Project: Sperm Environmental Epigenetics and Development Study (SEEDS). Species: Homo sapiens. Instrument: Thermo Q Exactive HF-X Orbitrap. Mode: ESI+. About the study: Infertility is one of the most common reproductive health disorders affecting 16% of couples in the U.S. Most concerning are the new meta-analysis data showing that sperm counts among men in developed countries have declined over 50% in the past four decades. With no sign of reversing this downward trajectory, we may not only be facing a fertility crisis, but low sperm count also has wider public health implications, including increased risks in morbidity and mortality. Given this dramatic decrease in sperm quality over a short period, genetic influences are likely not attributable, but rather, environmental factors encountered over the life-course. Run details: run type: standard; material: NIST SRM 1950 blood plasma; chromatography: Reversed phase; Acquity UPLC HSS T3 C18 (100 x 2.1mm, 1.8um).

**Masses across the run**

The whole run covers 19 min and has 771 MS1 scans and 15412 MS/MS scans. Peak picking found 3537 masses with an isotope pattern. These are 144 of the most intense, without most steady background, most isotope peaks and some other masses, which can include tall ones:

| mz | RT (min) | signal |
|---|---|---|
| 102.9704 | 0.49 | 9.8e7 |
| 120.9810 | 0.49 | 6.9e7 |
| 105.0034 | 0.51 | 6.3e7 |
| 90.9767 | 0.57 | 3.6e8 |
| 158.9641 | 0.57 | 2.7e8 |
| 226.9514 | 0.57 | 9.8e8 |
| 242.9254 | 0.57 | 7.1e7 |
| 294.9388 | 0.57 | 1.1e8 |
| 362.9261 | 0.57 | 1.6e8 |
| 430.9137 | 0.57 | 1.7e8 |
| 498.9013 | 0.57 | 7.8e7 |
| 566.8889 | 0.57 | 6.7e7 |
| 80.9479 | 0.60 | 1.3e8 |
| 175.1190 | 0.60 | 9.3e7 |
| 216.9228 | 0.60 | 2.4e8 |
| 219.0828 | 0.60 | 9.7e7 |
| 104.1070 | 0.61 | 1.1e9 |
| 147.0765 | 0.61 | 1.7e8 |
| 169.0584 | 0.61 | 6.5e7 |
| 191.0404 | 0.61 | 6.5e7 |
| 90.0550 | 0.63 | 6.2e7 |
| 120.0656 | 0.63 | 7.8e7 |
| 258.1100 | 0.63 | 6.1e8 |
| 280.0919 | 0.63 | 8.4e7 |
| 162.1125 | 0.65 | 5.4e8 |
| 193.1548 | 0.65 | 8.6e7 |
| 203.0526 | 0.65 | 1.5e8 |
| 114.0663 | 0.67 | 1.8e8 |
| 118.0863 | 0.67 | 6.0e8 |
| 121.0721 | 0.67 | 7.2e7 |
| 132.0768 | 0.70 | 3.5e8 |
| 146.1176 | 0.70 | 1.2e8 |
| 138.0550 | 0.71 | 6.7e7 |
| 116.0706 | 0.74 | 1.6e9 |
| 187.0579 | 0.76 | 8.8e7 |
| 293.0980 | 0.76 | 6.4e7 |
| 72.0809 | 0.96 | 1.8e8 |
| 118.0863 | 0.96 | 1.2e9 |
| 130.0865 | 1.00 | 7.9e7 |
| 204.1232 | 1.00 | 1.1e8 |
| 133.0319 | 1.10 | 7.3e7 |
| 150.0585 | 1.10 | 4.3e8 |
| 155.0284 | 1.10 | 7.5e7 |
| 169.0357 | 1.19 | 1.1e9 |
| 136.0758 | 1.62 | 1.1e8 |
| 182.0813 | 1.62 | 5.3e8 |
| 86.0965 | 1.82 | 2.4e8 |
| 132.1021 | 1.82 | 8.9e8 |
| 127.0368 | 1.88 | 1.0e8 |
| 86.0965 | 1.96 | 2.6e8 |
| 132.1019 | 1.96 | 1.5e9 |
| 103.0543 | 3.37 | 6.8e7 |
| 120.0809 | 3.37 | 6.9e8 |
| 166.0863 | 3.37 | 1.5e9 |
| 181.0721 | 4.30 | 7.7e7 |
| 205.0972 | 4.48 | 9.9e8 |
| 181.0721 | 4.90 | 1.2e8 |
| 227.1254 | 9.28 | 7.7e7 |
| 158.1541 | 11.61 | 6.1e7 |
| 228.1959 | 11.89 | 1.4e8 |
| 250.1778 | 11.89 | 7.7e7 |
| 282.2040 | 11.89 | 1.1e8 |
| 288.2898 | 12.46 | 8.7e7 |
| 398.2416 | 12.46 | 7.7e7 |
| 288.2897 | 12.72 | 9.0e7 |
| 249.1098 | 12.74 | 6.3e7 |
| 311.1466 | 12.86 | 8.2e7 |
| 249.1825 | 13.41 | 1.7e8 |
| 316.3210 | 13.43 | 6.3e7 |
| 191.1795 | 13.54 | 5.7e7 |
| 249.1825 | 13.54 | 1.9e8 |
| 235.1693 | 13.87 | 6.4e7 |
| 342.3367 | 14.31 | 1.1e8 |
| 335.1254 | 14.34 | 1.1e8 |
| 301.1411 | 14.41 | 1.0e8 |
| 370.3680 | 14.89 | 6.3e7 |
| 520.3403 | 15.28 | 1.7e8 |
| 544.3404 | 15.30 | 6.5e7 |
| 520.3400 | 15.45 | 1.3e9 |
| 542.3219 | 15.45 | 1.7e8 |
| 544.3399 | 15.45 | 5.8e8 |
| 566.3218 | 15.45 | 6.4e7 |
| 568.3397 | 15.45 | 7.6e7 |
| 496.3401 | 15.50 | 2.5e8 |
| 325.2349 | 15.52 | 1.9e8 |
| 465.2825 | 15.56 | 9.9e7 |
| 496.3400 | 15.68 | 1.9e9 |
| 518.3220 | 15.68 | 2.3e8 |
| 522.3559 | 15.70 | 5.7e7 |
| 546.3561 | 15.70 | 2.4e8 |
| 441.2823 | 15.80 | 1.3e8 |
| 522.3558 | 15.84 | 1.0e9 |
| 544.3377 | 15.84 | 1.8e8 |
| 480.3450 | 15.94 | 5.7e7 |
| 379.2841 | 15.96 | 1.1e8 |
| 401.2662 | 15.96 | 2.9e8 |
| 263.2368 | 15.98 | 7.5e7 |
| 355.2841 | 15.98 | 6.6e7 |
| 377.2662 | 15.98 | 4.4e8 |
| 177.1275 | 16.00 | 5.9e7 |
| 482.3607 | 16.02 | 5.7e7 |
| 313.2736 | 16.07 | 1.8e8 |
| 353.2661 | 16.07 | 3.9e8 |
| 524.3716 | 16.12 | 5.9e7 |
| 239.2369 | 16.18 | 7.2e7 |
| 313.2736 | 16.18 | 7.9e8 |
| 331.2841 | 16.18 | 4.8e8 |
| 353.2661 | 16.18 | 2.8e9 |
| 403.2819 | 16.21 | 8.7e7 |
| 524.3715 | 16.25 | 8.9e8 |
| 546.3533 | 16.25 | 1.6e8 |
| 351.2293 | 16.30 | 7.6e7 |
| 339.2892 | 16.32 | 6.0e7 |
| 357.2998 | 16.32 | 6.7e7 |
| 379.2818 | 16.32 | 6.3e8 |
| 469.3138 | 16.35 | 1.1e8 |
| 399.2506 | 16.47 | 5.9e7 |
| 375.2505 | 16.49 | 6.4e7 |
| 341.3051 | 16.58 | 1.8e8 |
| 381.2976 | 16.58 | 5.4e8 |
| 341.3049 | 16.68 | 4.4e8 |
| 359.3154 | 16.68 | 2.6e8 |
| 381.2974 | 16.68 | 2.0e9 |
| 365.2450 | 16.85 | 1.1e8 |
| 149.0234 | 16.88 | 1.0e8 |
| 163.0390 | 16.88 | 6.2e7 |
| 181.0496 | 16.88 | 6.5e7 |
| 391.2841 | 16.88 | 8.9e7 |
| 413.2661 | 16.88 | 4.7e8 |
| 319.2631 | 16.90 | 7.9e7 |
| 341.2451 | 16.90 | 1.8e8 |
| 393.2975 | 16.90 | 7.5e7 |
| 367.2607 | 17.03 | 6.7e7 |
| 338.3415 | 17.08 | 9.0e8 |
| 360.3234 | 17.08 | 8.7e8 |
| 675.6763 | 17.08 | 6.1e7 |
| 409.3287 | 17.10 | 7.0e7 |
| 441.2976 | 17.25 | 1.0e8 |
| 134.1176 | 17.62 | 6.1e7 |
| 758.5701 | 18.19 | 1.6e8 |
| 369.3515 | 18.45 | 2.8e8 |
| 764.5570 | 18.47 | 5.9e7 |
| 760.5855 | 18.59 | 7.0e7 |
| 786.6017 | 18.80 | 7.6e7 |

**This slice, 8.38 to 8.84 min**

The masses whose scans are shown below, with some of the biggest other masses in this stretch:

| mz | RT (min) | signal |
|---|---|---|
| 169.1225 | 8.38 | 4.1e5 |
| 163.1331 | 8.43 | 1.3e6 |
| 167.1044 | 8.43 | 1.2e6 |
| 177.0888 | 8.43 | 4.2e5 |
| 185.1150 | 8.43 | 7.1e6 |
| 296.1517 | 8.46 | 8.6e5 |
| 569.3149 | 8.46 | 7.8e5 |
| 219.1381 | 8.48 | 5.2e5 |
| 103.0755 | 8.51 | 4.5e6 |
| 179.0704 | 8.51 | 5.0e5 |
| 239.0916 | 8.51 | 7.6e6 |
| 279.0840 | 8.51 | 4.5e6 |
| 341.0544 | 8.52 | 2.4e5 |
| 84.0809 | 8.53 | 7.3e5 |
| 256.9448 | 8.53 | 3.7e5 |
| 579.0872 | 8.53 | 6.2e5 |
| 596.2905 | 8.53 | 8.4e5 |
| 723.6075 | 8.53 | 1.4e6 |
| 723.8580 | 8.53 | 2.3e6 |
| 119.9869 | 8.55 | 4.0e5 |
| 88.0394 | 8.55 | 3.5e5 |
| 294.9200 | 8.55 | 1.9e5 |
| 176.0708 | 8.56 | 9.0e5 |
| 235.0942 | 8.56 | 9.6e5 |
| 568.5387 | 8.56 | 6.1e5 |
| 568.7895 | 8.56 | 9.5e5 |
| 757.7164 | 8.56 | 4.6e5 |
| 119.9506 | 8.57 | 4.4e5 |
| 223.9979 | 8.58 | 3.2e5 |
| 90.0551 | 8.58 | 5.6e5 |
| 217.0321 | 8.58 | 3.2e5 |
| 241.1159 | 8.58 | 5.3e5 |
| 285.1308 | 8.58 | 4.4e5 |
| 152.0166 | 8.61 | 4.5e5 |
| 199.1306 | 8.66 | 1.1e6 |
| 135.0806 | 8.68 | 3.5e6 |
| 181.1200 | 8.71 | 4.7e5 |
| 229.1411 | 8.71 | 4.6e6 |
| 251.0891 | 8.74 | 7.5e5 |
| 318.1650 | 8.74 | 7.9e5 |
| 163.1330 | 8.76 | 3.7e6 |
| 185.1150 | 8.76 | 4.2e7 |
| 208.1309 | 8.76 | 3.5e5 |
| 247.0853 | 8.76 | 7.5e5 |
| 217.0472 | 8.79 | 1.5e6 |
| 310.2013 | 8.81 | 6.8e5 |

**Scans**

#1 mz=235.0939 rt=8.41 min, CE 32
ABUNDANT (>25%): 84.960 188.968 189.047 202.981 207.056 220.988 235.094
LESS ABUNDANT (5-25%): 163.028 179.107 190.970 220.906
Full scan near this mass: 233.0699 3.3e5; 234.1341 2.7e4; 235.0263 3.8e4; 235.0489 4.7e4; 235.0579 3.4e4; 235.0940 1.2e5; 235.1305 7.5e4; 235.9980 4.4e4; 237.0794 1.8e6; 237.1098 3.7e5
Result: Ion formula probably C11H16NaO4+. Another ion of the same compound would help confirm this. The spectrum may be mixed.

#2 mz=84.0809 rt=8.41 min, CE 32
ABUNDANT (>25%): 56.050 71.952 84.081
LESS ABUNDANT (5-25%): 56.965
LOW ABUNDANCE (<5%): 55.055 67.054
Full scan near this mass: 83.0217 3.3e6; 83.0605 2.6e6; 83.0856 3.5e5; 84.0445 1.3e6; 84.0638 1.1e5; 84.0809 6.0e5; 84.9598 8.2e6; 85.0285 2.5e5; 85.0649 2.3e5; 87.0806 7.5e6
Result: Neutral losses: C2H4 to 56.050. Fragments: 67.054 C5H7+, 56.050 C3H6N+, 55.055 C4H7+. Composition C5H10N+; not identified further. The spectrum may be mixed.

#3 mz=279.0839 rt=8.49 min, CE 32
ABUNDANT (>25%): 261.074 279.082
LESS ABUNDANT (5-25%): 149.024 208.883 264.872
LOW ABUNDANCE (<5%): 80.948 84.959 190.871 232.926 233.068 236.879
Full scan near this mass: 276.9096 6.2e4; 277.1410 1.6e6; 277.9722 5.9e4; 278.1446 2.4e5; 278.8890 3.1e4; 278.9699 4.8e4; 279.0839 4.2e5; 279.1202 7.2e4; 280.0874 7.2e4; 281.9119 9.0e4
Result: Neutral losses: H2O to 261.074. Formula candidates: C12H16NaO6+, score 0.72. The first would be C12H16O6 as [M+Na]+. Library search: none.

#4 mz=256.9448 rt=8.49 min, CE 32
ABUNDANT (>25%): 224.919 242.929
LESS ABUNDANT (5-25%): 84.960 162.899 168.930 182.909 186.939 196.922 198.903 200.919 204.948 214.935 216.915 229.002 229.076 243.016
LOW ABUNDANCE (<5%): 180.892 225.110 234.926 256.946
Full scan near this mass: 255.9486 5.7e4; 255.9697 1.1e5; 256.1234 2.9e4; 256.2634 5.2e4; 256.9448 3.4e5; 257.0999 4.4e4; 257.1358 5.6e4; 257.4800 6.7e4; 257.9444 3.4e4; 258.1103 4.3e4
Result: Reads as inorganic or metal-containing ion. Confidence 0.80.

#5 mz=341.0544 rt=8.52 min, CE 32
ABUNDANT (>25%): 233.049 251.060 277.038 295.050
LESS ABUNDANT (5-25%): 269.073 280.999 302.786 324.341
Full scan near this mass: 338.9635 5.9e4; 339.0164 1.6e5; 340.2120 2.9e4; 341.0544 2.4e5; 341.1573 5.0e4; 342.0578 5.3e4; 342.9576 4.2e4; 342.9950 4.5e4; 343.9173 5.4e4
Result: Neutral losses: CH2O2 to 295.050, CH2O2 + H2O to 277.038. No confident formula. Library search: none.

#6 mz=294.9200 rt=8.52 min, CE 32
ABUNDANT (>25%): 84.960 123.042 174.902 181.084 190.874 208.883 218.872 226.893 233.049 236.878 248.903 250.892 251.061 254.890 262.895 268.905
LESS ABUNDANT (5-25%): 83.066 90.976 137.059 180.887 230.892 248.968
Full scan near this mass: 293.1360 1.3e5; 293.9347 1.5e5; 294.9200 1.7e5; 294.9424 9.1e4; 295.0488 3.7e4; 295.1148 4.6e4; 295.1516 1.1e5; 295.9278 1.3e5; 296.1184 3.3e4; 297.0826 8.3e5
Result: Reads as inorganic or metal-containing ion. Confidence 0.80. The spectrum may be mixed.

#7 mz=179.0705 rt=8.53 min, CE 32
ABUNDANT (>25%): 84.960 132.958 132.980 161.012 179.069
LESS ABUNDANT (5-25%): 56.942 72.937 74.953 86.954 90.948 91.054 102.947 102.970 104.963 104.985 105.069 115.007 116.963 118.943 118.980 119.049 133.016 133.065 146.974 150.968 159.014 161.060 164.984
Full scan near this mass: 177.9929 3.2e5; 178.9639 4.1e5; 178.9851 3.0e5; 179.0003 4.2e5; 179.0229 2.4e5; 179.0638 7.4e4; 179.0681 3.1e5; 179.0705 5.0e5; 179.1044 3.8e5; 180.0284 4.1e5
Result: Assigned ions: 161.060 C10H9O2+, 133.065 C9H9O+, 119.049 C8H7O+, 105.069 C8H9+, 91.054 C7H7+. Ion formula probably C10H11O3+. Possibly formed in the source. Much of the strong signal is not assigned to this ion. The spectrum may be mixed.

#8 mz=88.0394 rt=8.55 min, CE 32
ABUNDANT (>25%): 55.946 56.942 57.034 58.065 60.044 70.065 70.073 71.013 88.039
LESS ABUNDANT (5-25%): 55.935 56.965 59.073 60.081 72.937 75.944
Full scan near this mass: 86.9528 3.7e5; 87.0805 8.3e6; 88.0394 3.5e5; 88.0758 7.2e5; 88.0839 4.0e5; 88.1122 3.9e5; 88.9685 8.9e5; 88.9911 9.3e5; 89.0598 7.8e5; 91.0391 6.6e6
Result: Neutral losses: NH3 to 71.013, CO to 60.044. Assigned product ions: 71.013 C3H3O2+, 60.044 C2H6NO+. C3H6NO2+; most likely C3H5NO2 as [M+H]+. No structure assigned. The spectrum may be mixed.

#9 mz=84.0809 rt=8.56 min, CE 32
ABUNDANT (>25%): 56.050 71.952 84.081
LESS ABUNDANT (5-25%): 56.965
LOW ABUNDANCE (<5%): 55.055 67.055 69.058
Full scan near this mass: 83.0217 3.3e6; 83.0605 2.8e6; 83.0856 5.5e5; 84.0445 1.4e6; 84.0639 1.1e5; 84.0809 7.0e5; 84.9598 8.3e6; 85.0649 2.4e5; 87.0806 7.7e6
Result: Neutral losses: C2H4 to 56.050. Composition C5H10N+; not identified further. The spectrum may be mixed.

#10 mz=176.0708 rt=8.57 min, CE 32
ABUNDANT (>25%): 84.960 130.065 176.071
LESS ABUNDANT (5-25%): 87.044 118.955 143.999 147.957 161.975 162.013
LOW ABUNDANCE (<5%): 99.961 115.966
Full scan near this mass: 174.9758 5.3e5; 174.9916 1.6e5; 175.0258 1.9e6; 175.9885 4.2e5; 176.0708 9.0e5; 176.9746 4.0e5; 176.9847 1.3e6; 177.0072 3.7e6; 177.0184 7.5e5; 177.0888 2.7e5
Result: Neutral losses: CH2O2 to 130.065. Composition C10H10NO2+; not identified further. This scan alone may not settle the call. Confidence 0.93. The spectrum may be mixed.

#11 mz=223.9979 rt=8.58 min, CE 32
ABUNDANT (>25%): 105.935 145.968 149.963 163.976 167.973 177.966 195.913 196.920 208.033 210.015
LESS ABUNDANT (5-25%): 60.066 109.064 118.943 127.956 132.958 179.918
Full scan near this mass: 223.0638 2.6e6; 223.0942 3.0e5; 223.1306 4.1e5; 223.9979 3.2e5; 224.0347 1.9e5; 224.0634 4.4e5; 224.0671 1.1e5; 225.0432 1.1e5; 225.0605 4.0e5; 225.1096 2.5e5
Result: Reads as inorganic or metal-containing ion. Confidence 0.80. The spectrum may be mixed.

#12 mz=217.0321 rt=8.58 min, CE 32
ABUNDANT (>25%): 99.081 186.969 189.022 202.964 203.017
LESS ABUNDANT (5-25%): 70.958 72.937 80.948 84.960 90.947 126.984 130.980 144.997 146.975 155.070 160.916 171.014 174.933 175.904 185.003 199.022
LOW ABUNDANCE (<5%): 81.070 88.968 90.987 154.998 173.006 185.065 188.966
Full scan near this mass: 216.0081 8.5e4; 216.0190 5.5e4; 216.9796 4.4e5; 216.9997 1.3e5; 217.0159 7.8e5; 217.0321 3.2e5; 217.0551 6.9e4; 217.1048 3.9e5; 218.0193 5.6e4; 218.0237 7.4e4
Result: Ion formula probably C6H10NaO7+. This spectrum alone may not be enough to confirm it. Much of the strong signal is not assigned to this ion. The spectrum may be mixed.

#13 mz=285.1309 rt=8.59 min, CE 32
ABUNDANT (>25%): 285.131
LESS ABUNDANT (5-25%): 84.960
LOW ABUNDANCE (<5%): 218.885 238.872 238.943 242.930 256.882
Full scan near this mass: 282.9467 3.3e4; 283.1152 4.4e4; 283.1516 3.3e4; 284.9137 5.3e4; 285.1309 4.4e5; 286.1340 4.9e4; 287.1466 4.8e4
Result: Composition C12H22NaO6+; not identified further. Another ion of the same compound would help confirm this.

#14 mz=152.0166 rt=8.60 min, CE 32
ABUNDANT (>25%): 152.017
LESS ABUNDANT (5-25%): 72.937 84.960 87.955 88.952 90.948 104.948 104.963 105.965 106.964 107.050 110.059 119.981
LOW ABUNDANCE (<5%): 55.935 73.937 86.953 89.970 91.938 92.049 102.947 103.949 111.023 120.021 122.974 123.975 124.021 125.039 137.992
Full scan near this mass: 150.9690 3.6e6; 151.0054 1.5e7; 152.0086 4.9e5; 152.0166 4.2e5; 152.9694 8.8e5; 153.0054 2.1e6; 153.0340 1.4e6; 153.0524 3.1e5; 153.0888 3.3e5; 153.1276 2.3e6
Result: Reads as inorganic or metal-containing ion. Confidence 0.80. The spectrum may be mixed.

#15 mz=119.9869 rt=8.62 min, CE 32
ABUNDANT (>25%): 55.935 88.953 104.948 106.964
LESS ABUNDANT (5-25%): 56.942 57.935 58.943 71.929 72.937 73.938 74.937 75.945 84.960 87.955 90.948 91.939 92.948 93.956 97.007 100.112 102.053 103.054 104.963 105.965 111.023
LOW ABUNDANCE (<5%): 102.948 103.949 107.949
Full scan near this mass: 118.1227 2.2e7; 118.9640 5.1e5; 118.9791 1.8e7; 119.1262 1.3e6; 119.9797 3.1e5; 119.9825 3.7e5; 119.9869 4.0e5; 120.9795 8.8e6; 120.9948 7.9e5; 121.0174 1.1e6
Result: Reads as inorganic or metal-containing ion. Confidence 0.80. The spectrum may be mixed.

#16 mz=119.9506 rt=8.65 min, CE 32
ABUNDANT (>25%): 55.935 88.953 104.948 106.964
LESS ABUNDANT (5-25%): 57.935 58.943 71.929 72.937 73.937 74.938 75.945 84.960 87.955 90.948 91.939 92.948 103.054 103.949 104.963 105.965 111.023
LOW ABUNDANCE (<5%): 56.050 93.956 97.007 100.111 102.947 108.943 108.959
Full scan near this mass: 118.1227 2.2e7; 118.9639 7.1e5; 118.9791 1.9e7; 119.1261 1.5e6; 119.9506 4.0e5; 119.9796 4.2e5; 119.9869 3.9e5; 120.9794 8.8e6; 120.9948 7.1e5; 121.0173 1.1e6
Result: Reads as inorganic or metal-containing ion. Confidence 0.80. The spectrum may be mixed.

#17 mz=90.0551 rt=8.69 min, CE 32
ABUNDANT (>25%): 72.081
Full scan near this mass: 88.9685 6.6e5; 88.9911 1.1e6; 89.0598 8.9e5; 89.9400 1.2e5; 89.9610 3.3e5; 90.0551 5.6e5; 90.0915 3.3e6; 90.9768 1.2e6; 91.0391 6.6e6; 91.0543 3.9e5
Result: Ion formula probably C3H8NO2+. Much of the strong signal is not assigned to this ion. The spectrum may be mixed.

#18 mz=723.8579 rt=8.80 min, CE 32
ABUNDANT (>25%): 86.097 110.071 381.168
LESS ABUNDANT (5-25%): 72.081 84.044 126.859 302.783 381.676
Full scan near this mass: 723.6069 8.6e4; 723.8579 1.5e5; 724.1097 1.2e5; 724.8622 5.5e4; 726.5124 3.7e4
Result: Small ions: 110.071 C5H8N3+, 86.097 C5H12N+, 84.044 C4H6NO+, 72.081 C4H10N+. No confident formula. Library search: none. The spectrum may be mixed.

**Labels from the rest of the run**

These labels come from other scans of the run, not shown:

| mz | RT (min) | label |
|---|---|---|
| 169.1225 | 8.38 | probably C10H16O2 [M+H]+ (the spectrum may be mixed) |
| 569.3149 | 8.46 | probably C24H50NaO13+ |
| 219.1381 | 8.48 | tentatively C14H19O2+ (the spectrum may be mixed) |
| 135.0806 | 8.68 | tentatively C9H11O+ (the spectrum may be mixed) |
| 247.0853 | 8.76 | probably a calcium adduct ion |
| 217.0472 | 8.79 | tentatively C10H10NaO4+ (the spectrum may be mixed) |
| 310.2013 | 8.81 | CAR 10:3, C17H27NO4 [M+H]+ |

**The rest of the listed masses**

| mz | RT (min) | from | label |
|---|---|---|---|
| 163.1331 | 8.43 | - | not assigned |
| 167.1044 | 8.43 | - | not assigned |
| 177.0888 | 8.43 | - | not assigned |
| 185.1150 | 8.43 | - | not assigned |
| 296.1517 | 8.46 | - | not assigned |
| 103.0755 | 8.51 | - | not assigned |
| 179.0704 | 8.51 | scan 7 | tentatively C10H11O3+ (the spectrum may be mixed) |
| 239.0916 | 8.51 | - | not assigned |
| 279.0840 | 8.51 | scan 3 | not assigned |
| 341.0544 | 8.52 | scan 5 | not assigned |
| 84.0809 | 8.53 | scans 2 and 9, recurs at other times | probably C5H10N+ (the spectrum may be mixed) (perhaps background, or a peak's tail) |
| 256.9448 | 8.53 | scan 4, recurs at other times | probably an inorganic or metal-containing ion (perhaps background, or a peak's tail) |
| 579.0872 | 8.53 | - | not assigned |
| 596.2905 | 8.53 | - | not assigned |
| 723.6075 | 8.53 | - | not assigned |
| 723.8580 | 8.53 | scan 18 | not assigned |
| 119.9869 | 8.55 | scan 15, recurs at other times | probably an inorganic or metal-containing ion (perhaps background, or a peak's tail) |
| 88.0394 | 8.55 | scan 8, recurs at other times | probably C3H5NO2 [M+H]+ (the spectrum may be mixed) (perhaps background, or a peak's tail) |
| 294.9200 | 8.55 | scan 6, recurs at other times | probably an inorganic or metal-containing ion (perhaps background, or a peak's tail) |
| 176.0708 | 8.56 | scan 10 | probably C10H10NO2+ (the spectrum may be mixed) |
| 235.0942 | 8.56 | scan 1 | tentatively C11H16NaO4+ (the spectrum may be mixed) |
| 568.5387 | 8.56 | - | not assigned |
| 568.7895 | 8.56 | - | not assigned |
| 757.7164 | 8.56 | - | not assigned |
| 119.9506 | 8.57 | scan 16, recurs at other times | probably an inorganic or metal-containing ion (perhaps background, or a peak's tail) |
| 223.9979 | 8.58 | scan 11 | probably an inorganic or metal-containing ion |
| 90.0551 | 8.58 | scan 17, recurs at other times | tentatively C3H8NO2+ (the spectrum may be mixed) (perhaps background, or a peak's tail) |
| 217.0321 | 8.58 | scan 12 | tentatively C6H10NaO7+ (the spectrum may be mixed) |
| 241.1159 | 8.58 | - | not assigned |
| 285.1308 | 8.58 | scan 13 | probably C12H22NaO6+ |
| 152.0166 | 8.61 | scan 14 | probably an inorganic or metal-containing ion |
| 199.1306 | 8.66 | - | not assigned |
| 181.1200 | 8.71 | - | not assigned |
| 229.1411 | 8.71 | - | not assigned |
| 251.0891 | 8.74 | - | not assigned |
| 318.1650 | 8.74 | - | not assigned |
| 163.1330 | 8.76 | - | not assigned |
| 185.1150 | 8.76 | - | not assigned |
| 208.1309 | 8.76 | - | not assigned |